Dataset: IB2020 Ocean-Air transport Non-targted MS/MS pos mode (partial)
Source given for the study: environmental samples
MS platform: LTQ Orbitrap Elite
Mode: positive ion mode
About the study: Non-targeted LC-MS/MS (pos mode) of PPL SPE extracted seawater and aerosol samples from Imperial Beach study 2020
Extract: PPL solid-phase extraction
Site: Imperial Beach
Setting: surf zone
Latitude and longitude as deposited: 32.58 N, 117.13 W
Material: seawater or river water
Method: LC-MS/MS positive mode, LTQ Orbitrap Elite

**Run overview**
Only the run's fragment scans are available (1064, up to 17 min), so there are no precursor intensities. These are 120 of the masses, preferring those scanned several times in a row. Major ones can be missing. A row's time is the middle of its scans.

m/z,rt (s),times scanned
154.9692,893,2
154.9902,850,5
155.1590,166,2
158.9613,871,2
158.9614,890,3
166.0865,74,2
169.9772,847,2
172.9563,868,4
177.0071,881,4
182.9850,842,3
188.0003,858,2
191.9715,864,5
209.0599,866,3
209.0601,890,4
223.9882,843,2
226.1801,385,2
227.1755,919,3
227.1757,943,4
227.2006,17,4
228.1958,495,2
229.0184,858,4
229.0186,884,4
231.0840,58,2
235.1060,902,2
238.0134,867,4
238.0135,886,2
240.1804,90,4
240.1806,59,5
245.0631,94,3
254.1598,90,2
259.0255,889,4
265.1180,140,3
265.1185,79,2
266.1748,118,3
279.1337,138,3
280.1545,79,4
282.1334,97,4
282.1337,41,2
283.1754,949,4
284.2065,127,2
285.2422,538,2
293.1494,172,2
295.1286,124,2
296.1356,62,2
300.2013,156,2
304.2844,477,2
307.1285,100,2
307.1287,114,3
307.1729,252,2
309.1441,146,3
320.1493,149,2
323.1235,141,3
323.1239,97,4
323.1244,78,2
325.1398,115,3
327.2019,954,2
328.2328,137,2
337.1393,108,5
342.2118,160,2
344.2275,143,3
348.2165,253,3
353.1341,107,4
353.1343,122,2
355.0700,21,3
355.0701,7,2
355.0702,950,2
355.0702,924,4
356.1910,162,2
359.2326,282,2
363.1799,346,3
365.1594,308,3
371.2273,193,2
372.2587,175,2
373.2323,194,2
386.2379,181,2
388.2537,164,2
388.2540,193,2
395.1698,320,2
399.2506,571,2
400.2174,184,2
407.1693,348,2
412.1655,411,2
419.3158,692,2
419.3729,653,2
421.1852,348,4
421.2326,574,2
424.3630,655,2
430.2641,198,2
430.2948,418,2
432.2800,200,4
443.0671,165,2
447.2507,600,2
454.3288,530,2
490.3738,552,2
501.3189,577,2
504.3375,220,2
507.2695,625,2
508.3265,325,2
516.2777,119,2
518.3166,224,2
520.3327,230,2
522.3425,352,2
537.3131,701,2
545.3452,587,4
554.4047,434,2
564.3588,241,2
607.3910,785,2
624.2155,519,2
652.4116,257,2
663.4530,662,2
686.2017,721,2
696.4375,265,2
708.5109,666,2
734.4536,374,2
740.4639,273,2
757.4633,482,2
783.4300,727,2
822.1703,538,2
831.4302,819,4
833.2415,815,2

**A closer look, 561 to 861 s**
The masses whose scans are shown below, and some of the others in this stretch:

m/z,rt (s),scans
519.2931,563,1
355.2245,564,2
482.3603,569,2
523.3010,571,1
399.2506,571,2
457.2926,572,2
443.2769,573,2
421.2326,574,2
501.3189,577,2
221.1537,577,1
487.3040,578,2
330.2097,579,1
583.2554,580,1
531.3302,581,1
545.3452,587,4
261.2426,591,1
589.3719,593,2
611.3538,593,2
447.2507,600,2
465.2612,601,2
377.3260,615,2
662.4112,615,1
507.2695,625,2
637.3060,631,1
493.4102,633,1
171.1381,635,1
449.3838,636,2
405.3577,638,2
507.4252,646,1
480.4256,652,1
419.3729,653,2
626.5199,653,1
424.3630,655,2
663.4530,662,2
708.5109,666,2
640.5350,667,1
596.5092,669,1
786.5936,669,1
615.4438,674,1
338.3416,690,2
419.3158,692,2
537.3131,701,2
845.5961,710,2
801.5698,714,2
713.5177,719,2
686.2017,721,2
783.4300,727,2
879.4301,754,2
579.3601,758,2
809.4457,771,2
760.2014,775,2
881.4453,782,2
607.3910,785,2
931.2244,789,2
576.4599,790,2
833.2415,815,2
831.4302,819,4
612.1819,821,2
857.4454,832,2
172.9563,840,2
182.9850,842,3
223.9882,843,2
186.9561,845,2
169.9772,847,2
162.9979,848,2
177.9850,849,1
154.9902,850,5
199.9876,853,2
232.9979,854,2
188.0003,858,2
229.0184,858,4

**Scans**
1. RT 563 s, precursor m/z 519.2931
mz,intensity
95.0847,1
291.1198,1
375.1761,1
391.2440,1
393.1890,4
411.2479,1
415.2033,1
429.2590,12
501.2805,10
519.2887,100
Ion C27H44NaO8+, likely [M+Na]+ of C27H44O8; structure open. Estimated probability 0.93.
Assigned peaks: 95.0847: C7H11+ | 291.1198: C14H20NaO5+ | 375.1761: C19H28NaO6+ | 391.2440: C21H36NaO5+ | 393.1890: C21H29O7+ | 411.2479: C24H36NaO4+ | 429.2590: C24H38NaO5+ (loss of C3H6O3) | 501.2805: C27H42NaO7+ (loss of H2O) | 519.2887: precursor

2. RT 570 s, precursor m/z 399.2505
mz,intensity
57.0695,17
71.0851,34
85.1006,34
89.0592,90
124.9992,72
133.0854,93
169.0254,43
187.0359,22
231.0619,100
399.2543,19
Tentatively 2-[2-(2-dodecoxyethoxy)ethoxy]ethyl dihydrogen phosphate, CCCCCCCCCCCCOCCOCCOCCOP(=O)(O)O or a related isomer (C18H39O7P, [M+H]+). Estimated probability 0.51. Likely class: Organic phosphoric acids and derivatives.
Assigned peaks: 57.0695: C4H9+ | 71.0851: C5H11+ | 85.1006: C6H13+ | 89.0592: C4H9O2+ | 124.9992: C2H6O4P+ | 133.0854: C6H13O3+ | 169.0254: C4H10O5P+ | 187.0359: C4H12O6P+ | 231.0619: C6H16O7P+
Candidates for C18H39O7P [M+H]+, with the chance of each: 0.39 2-[2-(2-dodecoxyethoxy)ethoxy]ethyl dihydrogen phosphate, CCCCCCCCCCCCOCCOCCOCCOP(=O)(O)O | 0.61 not listed

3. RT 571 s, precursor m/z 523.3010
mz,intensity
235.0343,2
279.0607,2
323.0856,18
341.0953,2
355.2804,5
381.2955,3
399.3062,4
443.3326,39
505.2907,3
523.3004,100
Ion C23H49NaO9P+, likely [M+Na]+ of C23H49O9P; structure open. Estimated probability 0.81.
Assigned peaks: 323.0856: C10H21NaO8P+ | 341.0953: C10H23NaO9P+ | 355.2804: C19H40NaO4+ | 381.2955: C21H42NaO4+ | 399.3062: C21H44NaO5+ | 443.3326: C23H48NaO6+ (loss of HPO3) | 523.3004: precursor
Candidates for C23H49O9P [M+Na]+, with the chance of each: 0.32 CCCCCCCCCCCCCOCCOCCOCCOCCOCCOP(=O)(O)O | 0.05 CC(C)CCCCCCCCCCOCCOCCOCCOCCOCCOP(=O)(O)O (in silico) | 0.63 not listed

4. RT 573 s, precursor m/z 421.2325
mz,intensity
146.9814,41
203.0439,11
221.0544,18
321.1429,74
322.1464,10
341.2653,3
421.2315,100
Comes out with scan 2, and the two masses fit one molecule, C18H39O7P, as [M+H]+ there and [M+Na]+ here. So this ion is probably C18H39NaO7P+.
Assigned peaks: 146.9814: C2H5NaO4P+ | 203.0439: C6H13NaO4P+ | 221.0544: C6H15NaO5P+ | 321.1429: C12H27NaO6P+ | 421.2315: precursor
Candidates for C18H39O7P [M+Na]+, with the chance of each: 0.17 Tri(butoxyethyl)phosphate, CCCCOCCOP(=O)(OCCOCCCC)OCCOCCCC | 0.83 not listed

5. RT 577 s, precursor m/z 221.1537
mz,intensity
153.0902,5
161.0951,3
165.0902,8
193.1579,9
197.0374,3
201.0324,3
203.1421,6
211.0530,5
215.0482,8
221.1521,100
Ion C14H21O2+, likely [M+H]+ of C14H20O2; structure open. Estimated probability 0.87.
Assigned peaks: 153.0902: C9H13O2+ (loss of C5H8) | 161.0951: C11H13O+ (loss of C3H8O) | 165.0902: C10H13O2+ (loss of C4H8) | 193.1579: C13H21O+ (loss of CO) | 203.1421: C14H19O+ (loss of H2O) | 221.1521: precursor

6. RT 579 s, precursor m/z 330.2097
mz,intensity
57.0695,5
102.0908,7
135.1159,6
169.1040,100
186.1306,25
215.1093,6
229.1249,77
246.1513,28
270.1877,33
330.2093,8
Ion C17H32NO3S+, likely [M+H]+ of C17H31NO3S; structure open. Estimated probability 0.92. Likely class: Carboxylic acids and derivatives.
Assigned peaks: 57.0695: C4H9+ | 102.0908: C5H12NO+ | 135.1159: C10H15+ | 169.1040: C10H17S+ | 186.1306: C10H20NS+ | 215.1093: C11H19O2S+ | 229.1249: C12H21O2S+ | 246.1513: C12H24NO2S+ (loss of C5H8O) | 270.1877: C15H28NOS+ (loss of C2H4O2) | 330.2093: precursor

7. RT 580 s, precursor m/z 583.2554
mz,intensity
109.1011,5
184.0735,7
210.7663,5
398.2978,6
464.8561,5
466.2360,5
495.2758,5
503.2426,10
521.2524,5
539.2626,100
Ion formula probably C33H35N4O6+. Estimated probability 0.53.
Assigned peaks: 109.1011: C8H13+ | 466.2360: C31H32NO3+ | 503.2426: C32H31N4O2+ (loss of CH4O4) | 521.2524: C32H33N4O3+ (loss of CH2O3) | 539.2626: C32H35N4O4+ (loss of CO2)

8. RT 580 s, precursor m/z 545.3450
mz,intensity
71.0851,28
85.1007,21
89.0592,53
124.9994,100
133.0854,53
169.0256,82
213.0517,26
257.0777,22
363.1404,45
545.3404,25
Tentatively CCCCCCCCCCCCCOCCOCCOCCOCCOCCOCCOP(=O)(O)O or a related isomer (C25H53O10P, [M+H]+). Estimated probability 0.51. Likely class: Organic phosphoric acids and derivatives.
Assigned peaks: 71.0851: C5H11+ | 85.1007: C6H13+ | 89.0592: C4H9O2+ | 124.9994: C2H6O4P+ | 133.0854: C6H13O3+ | 169.0256: C4H10O5P+ | 213.0517: C6H14O6P+ | 257.0777: C8H18O7P+ | 363.1404: C12H28O10P+ | 545.3404: precursor
Candidates for C25H53O10P [M+H]+, with the chance of each: 0.18 CCCCCCCCCCCCCOCCOCCOCCOCCOCCOCCOP(=O)(O)O | 0.08 CC(C)CCCCCCCCCCOCCOCCOCCOCCOCCOCCOP(=O)(O)O | 0.74 not listed

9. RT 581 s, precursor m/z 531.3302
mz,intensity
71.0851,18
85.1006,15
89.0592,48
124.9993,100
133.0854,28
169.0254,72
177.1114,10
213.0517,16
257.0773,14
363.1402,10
Ion C24H52O10P+, likely [M+H]+ of C24H51O10P; structure open. Estimated probability 0.97. Likely class: Organic phosphoric acids and derivatives.
Assigned peaks: 71.0851: C5H11+ | 85.1006: C6H13+ | 89.0592: C4H9O2+ | 124.9993: C2H6O4P+ | 133.0854: C6H13O3+ | 169.0254: C4H10O5P+ | 177.1114: C8H17O4+ | 213.0517: C6H14O6P+ | 257.0773: C8H18O7P+ | 363.1402: C12H28O10P+
Candidates for C24H51O10P [M+H]+, with the chance of each: 0.21 CCCCCCCCCCCCOCCOCCOCCOCCOCCOCCOP(=O)(O)O (in silico) | 0.79 not listed

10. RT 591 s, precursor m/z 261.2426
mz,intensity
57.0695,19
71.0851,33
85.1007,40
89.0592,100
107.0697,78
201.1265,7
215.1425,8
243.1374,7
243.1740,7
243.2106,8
[M+H]+ of C15H32O3; probably 2-(2-undecoxyethoxy)ethanol, CCCCCCCCCCCOCCOCCO or a near isomer. Estimated probability 0.72. Likely class: Organooxygen compounds.
Assigned peaks: 57.0695: C4H9+ | 71.0851: C5H11+ | 85.1007: C6H13+ | 107.0697: C4H11O3+

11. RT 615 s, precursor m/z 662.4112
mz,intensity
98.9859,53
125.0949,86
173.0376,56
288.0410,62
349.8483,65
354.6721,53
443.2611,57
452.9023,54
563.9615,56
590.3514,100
Ion formula C33H60NO12+; adduct and structure open. This scan alone may not settle the call.

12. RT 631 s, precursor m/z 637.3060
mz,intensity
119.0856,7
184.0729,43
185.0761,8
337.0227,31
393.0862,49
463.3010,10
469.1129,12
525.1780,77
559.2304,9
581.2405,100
Losses from the precursor: C4H8 to 581.2405. Small ions: 119.0856 C9H11+. Formula candidates: C27H50NaO15+, score 0.08. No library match.

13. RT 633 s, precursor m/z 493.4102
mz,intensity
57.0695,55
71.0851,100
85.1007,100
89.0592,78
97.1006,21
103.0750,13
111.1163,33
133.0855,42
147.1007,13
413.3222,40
Ion formula probably C27H57O7+. Estimated probability 0.70.
Assigned peaks: 57.0695: C4H9+ | 71.0851: C5H11+ | 85.1007: C6H13+ | 97.1006: C7H13+ | 103.0750: C5H11O2+ | 111.1163: C8H15+ | 147.1007: C7H15O3+

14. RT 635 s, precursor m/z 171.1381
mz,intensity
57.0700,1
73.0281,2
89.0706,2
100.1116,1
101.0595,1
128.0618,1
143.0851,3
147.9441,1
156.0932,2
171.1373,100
Ion C10H19O2+, likely [M+H]+ of C10H18O2; structure open.

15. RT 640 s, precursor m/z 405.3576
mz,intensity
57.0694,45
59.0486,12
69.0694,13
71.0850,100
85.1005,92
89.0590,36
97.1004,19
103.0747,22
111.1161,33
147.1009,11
Ion C23H49O5+, likely [M+H]+ of C23H48O5; structure open. Estimated probability 0.79.
Assigned peaks: 57.0694: C4H9+ | 59.0486: C3H7O+ | 69.0694: C5H9+ | 71.0850: C5H11+ | 85.1005: C6H13+ | 97.1004: C7H13+ | 103.0747: C5H11O2+ | 111.1161: C8H15+ | 147.1009: C7H15O3+

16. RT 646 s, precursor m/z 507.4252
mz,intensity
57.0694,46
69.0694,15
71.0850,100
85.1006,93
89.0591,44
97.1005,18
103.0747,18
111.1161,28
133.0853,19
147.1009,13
Ion formula probably C28H59O7+. Estimated probability 0.81. Likely class: Organooxygen compounds.
Assigned peaks: 57.0694: C4H9+ | 69.0694: C5H9+ | 71.0850: C5H11+ | 85.1006: C6H13+ | 97.1005: C7H13+ | 103.0747: C5H11O2+ | 111.1161: C8H15+ | 147.1009: C7H15O3+

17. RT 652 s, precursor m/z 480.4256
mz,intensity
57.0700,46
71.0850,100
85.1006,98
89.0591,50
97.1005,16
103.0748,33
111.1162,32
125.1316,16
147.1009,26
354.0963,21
Tentatively CCCCCCCCCCCCCOCC(C)OCC(C)OCC(C)OCCOCCO or a related isomer (C26H54O6, [M+NH4]+). Estimated probability 0.51.
Assigned peaks: 57.0700: C4H9+ | 71.0850: C5H11+ | 85.1006: C6H13+ | 97.1005: C7H13+ | 103.0748: C5H11O2+ | 111.1162: C8H15+ | 125.1316: C9H17+ | 147.1009: C7H15O3+
Candidates for C26H54O6 [M+NH4]+, with the chance of each: 0.35 CCCCCCCCCCCCCOCC(C)OCC(C)OCC(C)OCCOCCO | 0.05 CCCCCCCCCCCCCCOCC(C)OCC(C)OCCOCCOCCO | 0.60 not listed

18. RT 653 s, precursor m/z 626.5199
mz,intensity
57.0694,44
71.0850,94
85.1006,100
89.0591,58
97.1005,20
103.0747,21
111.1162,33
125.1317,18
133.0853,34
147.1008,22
Ion C33H72NO9+, likely [M+NH4]+ of C33H68O9; structure open. Estimated probability 0.99.
Assigned peaks: 57.0694: C4H9+ | 71.0850: C5H11+ | 85.1006: C6H13+ | 97.1005: C7H13+ | 103.0747: C5H11O2+ | 111.1162: C8H15+ | 125.1317: C9H17+ | 147.1008: C7H15O3+
Candidates for C33H68O9 [M+NH4]+, with the chance of each: 0.22 CCCCCCCCCCCCCOCC(C)OCC(C)OCC(C)OCC(C)OCCOCCOCCOCCO | 0.07 CCCCCCCCCCCCCCOCC(C)OCC(C)OCC(C)OCCOCCOCCOCCOCCO | 0.04 CCCCCCCCCCCCOCC(C)OCC(C)OCC(C)OCC(C)OCC(C)OCCOCCOCCO | 0.67 not listed

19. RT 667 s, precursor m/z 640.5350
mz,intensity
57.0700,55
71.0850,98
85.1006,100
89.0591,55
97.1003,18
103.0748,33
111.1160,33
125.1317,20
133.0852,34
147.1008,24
Ion C34H74NO9+, likely [M+NH4]+ of C34H70O9; structure open. Estimated probability 0.94. Likely class: Organooxygen compounds.
Assigned peaks: 57.0700: C4H9+ | 71.0850: C5H11+ | 85.1006: C6H13+ | 97.1003: C7H13+ | 103.0748: C5H11O2+ | 111.1160: C8H15+ | 125.1317: C9H17+ | 147.1008: C7H15O3+
Candidates for C34H70O9 [M+NH4]+, with the chance of each: 0.22 CCCCCCCCCCCCCOCC(C)OCC(C)OCC(C)OCC(C)OCC(C)OCCOCCOCCO | 0.06 CCCCCCCCCCCCOCC(C)OCC(C)OCC(C)OCC(C)OCC(C)OCC(C)OCCOCCO | 0.04 CCCCCCCCCCCCCCOCC(C)OCC(C)OCC(C)OCC(C)OCCOCCOCCOCCO | 0.68 not listed

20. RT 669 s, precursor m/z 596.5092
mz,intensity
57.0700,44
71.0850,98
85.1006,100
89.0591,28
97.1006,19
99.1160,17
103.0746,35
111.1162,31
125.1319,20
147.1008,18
Tentatively CCCCCCCCCCCCCOCC(C)OCC(C)OCC(C)OCC(C)OCC(C)OCCOCCO or a related isomer (C32H66O8, [M+NH4]+). Estimated probability 0.52. Likely class: Organooxygen compounds.
Assigned peaks: 57.0700: C4H9+ | 71.0850: C5H11+ | 85.1006: C6H13+ | 97.1006: C7H13+ | 99.1160: C7H15+ | 103.0746: C5H11O2+ | 111.1162: C8H15+ | 125.1319: C9H17+ | 147.1008: C7H15O3+
Candidates for C32H66O8 [M+NH4]+, with the chance of each: 0.25 CCCCCCCCCCCCCOCC(C)OCC(C)OCC(C)OCC(C)OCC(C)OCCOCCO | 0.03 CCCCCCCCCCCCCCOCC(C)OCC(C)OCC(C)OCC(C)OCCOCCOCCO | 0.72 not listed

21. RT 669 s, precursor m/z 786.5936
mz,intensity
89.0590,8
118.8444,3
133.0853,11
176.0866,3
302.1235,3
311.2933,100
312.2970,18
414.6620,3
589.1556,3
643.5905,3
Small ions: 133.0853 C6H13O3+, 89.0590 C4H9O2+. Formula: undetermined. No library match.

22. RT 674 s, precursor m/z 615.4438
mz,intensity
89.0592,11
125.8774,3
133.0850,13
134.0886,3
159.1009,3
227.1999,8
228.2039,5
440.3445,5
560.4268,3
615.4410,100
Ion C32H64NaO9+, likely [M+Na]+ of C32H64O9; structure open. This ion alone may not settle the call. Estimated probability 0.79.
Assigned peaks: 159.1009: C8H15O3+ | 227.1999: C14H27O2+ | 615.4410: precursor

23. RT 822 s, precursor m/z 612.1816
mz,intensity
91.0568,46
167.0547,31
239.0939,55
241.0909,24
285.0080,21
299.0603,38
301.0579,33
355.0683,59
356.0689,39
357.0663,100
Formula: undetermined. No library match.

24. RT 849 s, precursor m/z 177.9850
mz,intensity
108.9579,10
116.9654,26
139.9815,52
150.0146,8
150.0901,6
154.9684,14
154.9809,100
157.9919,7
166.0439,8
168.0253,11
Likely inorganic or metal-containing ion. Estimated probability 0.80.

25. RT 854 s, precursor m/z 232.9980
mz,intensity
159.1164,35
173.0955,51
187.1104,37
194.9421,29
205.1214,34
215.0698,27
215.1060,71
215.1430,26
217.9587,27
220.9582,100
Formula: undetermined. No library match.

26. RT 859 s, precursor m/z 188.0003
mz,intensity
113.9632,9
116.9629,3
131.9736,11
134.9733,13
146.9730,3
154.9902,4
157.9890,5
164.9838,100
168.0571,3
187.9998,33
Likely inorganic or metal-containing ion. Estimated probability 0.80.

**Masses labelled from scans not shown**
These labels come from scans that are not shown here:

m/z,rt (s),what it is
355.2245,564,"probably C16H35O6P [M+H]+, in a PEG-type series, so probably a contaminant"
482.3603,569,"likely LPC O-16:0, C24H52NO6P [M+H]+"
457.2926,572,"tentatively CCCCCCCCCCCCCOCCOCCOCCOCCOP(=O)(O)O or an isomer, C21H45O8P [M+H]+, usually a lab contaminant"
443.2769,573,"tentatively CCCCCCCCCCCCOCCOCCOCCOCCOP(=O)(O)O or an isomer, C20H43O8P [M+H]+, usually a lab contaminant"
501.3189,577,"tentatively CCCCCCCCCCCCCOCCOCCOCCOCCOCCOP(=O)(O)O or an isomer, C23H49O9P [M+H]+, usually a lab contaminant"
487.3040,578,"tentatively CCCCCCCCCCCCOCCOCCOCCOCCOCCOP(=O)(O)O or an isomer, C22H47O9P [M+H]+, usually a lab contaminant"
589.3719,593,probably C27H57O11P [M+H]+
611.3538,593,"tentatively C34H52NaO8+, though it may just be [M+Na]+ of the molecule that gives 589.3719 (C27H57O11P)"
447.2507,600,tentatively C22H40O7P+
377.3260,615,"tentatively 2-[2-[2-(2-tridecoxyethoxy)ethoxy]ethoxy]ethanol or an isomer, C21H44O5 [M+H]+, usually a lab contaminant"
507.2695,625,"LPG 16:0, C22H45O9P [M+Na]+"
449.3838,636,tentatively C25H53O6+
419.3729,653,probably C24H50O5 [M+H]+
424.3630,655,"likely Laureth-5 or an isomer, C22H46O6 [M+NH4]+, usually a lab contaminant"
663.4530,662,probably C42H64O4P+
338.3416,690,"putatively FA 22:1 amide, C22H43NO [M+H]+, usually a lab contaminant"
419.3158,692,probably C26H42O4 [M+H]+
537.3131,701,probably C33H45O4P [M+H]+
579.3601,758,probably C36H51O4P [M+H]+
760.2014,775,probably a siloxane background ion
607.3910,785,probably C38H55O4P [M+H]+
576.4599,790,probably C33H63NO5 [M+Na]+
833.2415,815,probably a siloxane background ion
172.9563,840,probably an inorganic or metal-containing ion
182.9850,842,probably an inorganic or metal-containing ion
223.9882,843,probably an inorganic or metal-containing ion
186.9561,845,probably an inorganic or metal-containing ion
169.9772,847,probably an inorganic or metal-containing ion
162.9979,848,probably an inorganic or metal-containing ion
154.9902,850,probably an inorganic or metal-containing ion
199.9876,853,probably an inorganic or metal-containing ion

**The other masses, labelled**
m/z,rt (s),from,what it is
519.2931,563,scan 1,probably C27H44O8 [M+Na]+
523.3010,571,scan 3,probably C23H49O9P [M+Na]+
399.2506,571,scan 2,"tentatively 2-[2-(2-dodecoxyethoxy)ethoxy]ethyl dihydrogen phosphate or an isomer, C18H39O7P [M+H]+, usually a lab contaminant"
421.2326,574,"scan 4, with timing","probably [M+Na]+ of the molecule that gives 399.2506 (C18H39O7P), usually a lab contaminant"
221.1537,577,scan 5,probably C14H20O2 [M+H]+
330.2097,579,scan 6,probably C17H31NO3S [M+H]+
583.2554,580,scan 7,tentatively C33H35N4O6+
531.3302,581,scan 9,"probably C24H51O10P [M+H]+, in a PEG-type series, so probably a contaminant"
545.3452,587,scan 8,"tentatively CCCCCCCCCCCCCOCCOCCOCCOCCOCCOCCOP(=O)(O)O or an isomer, C25H53O10P [M+H]+, usually a lab contaminant"
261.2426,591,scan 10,"likely 2-(2-undecoxyethoxy)ethanol or an isomer, C15H32O3 [M+H]+, usually a lab contaminant"
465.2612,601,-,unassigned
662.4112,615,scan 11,probably C33H60NO12+
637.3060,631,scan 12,unassigned
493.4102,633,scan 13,tentatively C27H57O7+
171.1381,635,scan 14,probably C10H18O2 [M+H]+
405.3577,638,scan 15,probably C23H48O5 [M+H]+
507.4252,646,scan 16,tentatively C28H59O7+
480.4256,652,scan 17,"tentatively CCCCCCCCCCCCCOCC(C)OCC(C)OCC(C)OCCOCCO or an isomer, C26H54O6 [M+NH4]+, usually a lab contaminant"
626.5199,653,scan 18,probably C33H68O9 [M+NH4]+
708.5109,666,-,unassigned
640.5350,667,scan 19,probably C34H70O9 [M+NH4]+
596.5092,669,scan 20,"tentatively CCCCCCCCCCCCCOCC(C)OCC(C)OCC(C)OCC(C)OCC(C)OCCOCCO or an isomer, C32H66O8 [M+NH4]+, usually a lab contaminant"
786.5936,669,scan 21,unassigned
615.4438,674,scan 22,probably C32H64O9 [M+Na]+
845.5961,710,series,"likely a PEG-type polymer or detergent, in a series 44.026 Da apart in neutral mass"
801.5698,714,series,"likely a PEG-type polymer or detergent, in a series 44.026 Da apart in neutral mass"
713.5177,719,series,"likely a PEG-type polymer or detergent, in a series 44.026 Da apart in neutral mass"
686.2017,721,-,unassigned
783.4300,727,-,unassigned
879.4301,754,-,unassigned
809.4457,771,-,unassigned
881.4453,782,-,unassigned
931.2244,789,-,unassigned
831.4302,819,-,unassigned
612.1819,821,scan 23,unassigned
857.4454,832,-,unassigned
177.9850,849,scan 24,probably an inorganic or metal-containing ion
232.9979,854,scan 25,unassigned
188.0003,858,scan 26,probably an inorganic or metal-containing ion
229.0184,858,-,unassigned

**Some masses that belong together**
- At 571 s, 2 masses probably come from one molecule, tentatively 2-[2-(2-dodecoxyethoxy)ethoxy]ethyl dihydrogen phosphate or an isomer (C18H39O7P), usually a lab contaminant: 399.2506 [M+H]+ and 421.2326 [M+Na]+.